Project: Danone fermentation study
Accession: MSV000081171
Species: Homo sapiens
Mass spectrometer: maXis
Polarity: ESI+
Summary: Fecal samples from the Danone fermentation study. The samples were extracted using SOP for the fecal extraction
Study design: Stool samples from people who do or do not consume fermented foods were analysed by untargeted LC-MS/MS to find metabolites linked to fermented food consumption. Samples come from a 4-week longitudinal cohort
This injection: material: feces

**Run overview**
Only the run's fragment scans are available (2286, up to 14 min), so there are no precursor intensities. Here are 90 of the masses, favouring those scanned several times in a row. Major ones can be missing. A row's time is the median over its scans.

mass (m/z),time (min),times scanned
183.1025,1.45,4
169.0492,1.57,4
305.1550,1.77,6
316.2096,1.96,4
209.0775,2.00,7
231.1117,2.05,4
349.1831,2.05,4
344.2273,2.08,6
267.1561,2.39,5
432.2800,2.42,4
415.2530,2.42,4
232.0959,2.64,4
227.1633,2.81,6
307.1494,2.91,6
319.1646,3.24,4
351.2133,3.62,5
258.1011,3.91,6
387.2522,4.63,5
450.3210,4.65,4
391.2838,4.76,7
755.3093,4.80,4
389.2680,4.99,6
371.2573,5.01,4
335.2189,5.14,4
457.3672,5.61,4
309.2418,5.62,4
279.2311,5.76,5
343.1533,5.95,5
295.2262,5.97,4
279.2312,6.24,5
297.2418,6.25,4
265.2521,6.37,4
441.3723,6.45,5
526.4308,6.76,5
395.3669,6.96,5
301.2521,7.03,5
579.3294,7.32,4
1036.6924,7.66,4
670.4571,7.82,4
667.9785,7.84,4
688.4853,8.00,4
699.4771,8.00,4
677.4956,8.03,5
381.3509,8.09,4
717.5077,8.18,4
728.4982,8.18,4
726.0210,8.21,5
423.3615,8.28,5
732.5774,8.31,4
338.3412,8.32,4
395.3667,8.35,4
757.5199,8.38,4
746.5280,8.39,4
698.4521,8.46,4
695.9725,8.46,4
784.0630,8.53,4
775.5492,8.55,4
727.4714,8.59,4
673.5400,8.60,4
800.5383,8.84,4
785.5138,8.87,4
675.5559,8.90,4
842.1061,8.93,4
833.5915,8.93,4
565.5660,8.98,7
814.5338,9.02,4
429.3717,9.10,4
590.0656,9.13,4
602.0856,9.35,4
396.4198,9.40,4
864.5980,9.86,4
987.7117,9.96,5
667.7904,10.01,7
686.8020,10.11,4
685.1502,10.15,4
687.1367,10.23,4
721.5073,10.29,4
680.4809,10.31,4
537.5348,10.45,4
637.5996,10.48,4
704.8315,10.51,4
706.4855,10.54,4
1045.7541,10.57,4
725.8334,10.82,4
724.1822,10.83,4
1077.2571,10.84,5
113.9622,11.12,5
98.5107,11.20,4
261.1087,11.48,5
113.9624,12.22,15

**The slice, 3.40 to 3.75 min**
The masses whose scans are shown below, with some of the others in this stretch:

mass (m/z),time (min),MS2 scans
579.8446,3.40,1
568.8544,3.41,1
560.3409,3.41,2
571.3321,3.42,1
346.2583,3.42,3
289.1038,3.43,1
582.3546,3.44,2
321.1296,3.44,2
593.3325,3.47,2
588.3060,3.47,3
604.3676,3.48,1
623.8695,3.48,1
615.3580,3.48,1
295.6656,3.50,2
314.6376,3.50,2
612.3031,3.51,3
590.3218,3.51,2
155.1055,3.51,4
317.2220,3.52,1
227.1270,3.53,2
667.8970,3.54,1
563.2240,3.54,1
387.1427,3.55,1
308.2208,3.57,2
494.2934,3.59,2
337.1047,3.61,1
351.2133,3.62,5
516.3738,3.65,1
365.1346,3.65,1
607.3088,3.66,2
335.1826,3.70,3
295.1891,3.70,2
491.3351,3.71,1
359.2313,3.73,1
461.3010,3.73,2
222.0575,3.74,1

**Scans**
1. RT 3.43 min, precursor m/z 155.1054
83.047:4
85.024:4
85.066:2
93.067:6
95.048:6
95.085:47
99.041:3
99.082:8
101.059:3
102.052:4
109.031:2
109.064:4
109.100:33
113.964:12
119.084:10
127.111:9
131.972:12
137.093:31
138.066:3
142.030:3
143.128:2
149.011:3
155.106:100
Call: Ion C9H15O2+, likely [M+H]+ of C9H14O2; structure open. Class: Lactones. This scan alone may not settle the call.
Candidates for C9H14O2 [M+H]+, with the chance of each: 5-pent-1-enyloxolan-2-one, CCCC=CC1CCC(=O)O1 0.14; 5-(3-methylbut-1-enyl)oxolan-2-one, CC(C)C=CC1CCC(=O)O1 0.03; none of these 0.83
Peak assignments: 95.048 C6H7O+ loss of C3H8O; 95.085 C7H11+ loss of C2H4O2; 101.059 C5H9O2+ loss of C4H6; 109.064 C7H9O+ loss of C2H6O; 109.100 C8H13+ loss of CH2O2; 119.084 C9H11+ loss of 2 H2O; 127.111 C8H15O+ loss of CO; 155.106 C9H15O2+ precursor

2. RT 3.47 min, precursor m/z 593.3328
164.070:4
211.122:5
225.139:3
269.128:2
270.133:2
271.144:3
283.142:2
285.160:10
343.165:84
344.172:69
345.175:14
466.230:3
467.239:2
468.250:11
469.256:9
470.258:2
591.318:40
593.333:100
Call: Ion C33H45N4O6+, likely [M+H]+ of C33H44N4O6; structure open. Class: Tetrapyrroles and derivatives.
Candidates for C33H44N4O6 [M+H]+, with the chance of each: CCC1=C(C)C(=O)NC1CC1=NC(=Cc2[nH]c(CC3NC(=O)C(CC)C3C)c(C)c2CCC(=O)O)C(CCC(=O)O)=C1C (in silico) 0.12; CCC=C(C)C(Cc1[nH]c(C=C2N=C(CC3NC(=O)C(C)=C3CC)C(C)=C2CCC(=O)O)c(CCC(=O)O)c1C)NC=O 0.04; none of these 0.84
Peak assignments: 164.070 C9H10NO2+; 211.122 C14H15N2+; 285.160 C17H21N2O2+; 344.172 C22H22N3O+; 469.256 C28H37O6+; 593.333 C33H45N4O6+ precursor

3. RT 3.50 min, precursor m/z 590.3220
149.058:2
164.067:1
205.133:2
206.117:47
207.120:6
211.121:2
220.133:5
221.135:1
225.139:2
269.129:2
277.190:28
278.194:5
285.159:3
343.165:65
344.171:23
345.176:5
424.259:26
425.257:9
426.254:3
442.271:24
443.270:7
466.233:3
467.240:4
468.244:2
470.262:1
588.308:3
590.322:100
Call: Tentative composition C34H44N3O6+.
Candidates for C34H43N3O6 [M+H]+, with the chance of each: O=C(CCc1ccc(O)cc1)NCCCCN(CCCNC(=O)CCc1ccc(O)cc1)C(=O)CCc1ccc(O)cc1 (in silico) 0.14; none of these 0.86
Peak assignments: 206.117 C12H16NO2+; 220.133 C13H18NO2+; 277.190 C16H25N2O2+; 285.159 C17H21N2O2+; 425.257 C29H33N2O+; 442.271 C30H36NO2+; 467.240 C28H35O6+; 590.322 C34H44N3O6+ precursor

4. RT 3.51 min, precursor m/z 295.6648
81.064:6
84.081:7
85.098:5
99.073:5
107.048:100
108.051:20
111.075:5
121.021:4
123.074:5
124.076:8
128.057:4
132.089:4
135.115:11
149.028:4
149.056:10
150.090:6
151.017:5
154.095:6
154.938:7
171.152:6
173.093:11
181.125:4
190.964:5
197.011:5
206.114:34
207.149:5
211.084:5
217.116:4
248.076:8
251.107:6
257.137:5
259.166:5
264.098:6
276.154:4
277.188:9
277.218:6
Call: Fragments with one fitting formula: 84.081 C5H10N+.

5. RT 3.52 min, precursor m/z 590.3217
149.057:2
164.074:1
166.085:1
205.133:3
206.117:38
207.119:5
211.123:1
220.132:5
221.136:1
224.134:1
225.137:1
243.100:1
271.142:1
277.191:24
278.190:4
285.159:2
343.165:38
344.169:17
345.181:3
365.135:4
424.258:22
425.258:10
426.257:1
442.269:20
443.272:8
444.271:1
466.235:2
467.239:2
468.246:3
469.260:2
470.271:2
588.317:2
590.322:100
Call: Tentative composition C34H44N3O6+.
Candidates for C34H43N3O6 [M+H]+, with the chance of each: O=C(CCc1ccc(O)cc1)NCCCCN(CCCNC(=O)CCc1ccc(O)cc1)C(=O)CCc1ccc(O)cc1 (in silico) 0.14; none of these 0.86
Peak assignments: 205.133 C12H17N2O+; 206.117 C12H16NO2+; 220.132 C13H18NO2+; 277.191 C16H25N2O2+; 278.190 C20H24N+; 285.159 C17H21N2O2+; 365.135 C22H21O5+; 425.258 C29H33N2O+; 466.235 C31H32NO3+; 467.239 C28H35O6+; 468.246 C26H34N3O5+

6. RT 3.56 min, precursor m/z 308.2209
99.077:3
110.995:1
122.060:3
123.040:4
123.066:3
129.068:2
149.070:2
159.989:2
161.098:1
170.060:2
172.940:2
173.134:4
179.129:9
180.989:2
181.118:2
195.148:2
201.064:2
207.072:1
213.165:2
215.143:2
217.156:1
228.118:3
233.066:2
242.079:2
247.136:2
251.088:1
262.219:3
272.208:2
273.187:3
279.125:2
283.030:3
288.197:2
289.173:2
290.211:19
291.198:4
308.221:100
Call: Ion C18H30NO3+, likely [M+H]+ of C18H29NO3; structure open.

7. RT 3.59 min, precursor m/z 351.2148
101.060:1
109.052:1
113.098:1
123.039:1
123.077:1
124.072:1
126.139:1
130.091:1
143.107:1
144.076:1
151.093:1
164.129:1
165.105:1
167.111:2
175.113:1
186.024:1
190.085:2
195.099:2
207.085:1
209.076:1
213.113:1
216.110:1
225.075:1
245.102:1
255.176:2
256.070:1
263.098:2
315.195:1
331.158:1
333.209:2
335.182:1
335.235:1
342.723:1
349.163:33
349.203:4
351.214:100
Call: Tentative composition C20H31O5+. This scan alone may not settle the call.

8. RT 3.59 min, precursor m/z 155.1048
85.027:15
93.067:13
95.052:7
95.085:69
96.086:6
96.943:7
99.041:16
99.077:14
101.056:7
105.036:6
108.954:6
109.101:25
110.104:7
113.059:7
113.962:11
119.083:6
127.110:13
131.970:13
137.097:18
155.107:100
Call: Precursor loses CO to 127.110, C3H6 to 113.059, C4H8 to 99.041. Fragments with one fitting formula: 109.101 C8H13+, 95.085 C7H11+.

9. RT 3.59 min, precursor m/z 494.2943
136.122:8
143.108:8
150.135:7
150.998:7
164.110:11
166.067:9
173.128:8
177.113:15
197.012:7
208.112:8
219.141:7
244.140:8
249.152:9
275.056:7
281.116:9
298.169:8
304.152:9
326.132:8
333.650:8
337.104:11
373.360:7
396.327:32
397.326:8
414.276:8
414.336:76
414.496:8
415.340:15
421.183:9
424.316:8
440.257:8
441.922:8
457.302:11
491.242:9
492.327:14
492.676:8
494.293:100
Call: Tentative composition C27H44NO5S+. This scan alone may not settle the call.

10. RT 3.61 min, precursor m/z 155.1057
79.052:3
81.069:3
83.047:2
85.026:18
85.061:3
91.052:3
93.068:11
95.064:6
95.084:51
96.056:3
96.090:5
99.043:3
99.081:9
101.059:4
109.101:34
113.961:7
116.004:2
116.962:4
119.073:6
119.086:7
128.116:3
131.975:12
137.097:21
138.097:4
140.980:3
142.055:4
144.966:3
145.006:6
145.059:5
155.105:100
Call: Tentative composition C9H15O2+. This scan alone may not settle the call.
Peak assignments: 81.069 C6H9+ loss of C3H6O2; 83.047 C5H7O+ loss of C4H8O; 95.084 C7H11+ loss of C2H4O2; 99.043 C5H7O2+ loss of C4H8; 99.081 C6H11O+ loss of C3H4O; 101.059 C5H9O2+ loss of C4H6; 109.101 C8H13+ loss of CH2O2; 119.086 C9H11+ loss of 2 H2O; 155.105 C9H15O2+ precursor

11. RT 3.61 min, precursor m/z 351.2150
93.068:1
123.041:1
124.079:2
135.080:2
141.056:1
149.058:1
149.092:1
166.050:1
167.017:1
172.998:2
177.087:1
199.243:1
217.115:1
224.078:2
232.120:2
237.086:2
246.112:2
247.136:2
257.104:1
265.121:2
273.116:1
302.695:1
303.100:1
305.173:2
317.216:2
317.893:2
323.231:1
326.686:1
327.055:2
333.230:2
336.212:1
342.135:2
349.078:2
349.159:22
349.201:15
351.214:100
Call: Tentative composition C18H32NaO5+. This scan alone may not settle the call.

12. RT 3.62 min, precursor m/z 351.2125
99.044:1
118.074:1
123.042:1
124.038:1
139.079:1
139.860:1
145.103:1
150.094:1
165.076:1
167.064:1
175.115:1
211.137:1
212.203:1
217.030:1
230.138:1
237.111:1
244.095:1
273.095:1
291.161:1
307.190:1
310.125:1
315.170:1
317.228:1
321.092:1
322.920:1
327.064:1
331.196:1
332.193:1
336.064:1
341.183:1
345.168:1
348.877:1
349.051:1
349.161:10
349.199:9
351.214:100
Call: Tentative composition C18H32NaO5+. This scan alone may not settle the call.

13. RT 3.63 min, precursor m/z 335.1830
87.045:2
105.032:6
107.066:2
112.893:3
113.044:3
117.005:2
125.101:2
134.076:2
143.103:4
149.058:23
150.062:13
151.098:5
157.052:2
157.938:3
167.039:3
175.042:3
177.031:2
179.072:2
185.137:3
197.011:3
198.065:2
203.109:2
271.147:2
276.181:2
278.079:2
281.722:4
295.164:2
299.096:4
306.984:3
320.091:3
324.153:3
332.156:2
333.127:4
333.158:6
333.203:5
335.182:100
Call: Tentative composition C17H28NaO5+. This ion alone may not settle the call.

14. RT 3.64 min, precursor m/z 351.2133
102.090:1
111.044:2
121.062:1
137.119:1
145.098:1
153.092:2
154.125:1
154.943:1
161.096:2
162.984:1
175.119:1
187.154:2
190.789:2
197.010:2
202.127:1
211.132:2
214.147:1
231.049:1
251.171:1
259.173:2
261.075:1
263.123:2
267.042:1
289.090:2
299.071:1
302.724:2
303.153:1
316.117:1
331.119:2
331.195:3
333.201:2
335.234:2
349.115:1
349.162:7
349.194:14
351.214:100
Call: Tentative composition C20H31O5+. This scan alone may not settle the call.

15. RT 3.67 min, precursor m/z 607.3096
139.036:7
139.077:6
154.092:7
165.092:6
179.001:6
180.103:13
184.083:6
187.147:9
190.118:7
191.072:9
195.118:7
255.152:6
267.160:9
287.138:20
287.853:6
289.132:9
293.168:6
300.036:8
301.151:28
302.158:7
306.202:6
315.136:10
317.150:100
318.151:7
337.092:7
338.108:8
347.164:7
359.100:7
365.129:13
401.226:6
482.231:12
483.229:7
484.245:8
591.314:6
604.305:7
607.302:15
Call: Tentative composition C33H43N4O7+. This scan alone may not settle the call.
Peak assignments: 187.147 C14H19+; 190.118 C7H16N3O3+; 255.152 C9H23N2O6+; 287.138 C16H19N2O3+; 289.132 C19H17N2O+; 293.168 C12H25N2O6+; 301.151 C17H21N2O3+; 302.158 C14H24NO6+; 315.136 C22H19O2+; 337.092 C17H13N4O4+; 347.164 C23H23O3+; 359.100 C21H15N2O4+; 482.231 C31H32NO4+; 484.245 C31H34NO4+; 607.302 C33H43N4O7+ precursor

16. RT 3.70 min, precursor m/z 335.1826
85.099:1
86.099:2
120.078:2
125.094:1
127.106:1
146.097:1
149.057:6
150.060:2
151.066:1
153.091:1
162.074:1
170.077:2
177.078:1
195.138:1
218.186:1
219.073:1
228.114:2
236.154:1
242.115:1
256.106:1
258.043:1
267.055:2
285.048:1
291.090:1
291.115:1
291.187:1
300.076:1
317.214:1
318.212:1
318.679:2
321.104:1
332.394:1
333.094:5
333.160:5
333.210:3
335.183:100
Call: Tentative composition C17H28NaO5+. This ion alone may not settle the call.

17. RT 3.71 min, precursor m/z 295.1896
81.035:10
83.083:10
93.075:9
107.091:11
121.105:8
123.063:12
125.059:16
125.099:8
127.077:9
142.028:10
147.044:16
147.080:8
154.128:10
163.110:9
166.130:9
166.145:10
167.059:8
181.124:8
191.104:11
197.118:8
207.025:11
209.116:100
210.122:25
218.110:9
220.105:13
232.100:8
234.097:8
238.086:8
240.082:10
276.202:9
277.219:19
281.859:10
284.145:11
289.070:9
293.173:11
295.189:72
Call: Tentative composition C17H27O4+.

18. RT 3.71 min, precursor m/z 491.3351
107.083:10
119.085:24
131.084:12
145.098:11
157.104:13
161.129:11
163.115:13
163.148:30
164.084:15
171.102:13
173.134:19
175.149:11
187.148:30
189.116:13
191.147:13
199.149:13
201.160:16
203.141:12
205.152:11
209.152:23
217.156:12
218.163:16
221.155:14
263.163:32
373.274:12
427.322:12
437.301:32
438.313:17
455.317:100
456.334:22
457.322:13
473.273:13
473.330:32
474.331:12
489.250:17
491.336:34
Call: Tentative composition C29H47O6+.

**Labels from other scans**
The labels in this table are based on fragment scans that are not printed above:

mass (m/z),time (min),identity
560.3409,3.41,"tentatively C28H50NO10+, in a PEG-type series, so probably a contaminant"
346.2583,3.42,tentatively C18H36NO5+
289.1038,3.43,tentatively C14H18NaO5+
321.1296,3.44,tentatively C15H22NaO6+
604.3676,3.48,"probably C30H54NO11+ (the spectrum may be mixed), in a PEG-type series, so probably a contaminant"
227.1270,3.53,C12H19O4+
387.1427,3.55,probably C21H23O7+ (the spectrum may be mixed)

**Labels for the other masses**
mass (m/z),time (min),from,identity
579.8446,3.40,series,"probably a PEG-type polymer or detergent, one of a series 44.026 Da apart in neutral mass"
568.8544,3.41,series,"probably a PEG-type polymer or detergent, one of a series 44.026 Da apart in neutral mass"
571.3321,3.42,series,"probably a PEG-type polymer or detergent, one of a series 44.026 Da apart in neutral mass"
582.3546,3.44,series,"probably a PEG-type polymer or detergent, one of a series 44.026 Da apart in neutral mass"
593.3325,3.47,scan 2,probably C33H44N4O6 [M+H]+
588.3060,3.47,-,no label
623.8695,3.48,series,"probably a PEG-type polymer or detergent, one of a series 44.026 Da apart in neutral mass"
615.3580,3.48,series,"probably a PEG-type polymer or detergent, one of a series 44.026 Da apart in neutral mass"
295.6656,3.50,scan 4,no label
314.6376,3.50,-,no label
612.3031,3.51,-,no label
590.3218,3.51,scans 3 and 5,tentatively C34H44N3O6+
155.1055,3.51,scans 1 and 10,probably C9H14O2 [M+H]+
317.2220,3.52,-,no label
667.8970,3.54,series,"probably a PEG-type polymer or detergent, one of a series 44.026 Da apart in neutral mass"
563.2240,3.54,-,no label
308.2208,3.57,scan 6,probably C18H29NO3 [M+H]+
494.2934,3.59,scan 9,tentatively C27H44NO5S+
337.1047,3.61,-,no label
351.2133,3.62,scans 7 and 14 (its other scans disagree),tentatively C20H31O5+
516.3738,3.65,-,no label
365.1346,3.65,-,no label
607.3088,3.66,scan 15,tentatively C33H43N4O7+
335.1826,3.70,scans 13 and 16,tentatively C17H28NaO5+
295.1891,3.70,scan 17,tentatively C17H27O4+
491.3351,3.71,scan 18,tentatively C29H47O6+
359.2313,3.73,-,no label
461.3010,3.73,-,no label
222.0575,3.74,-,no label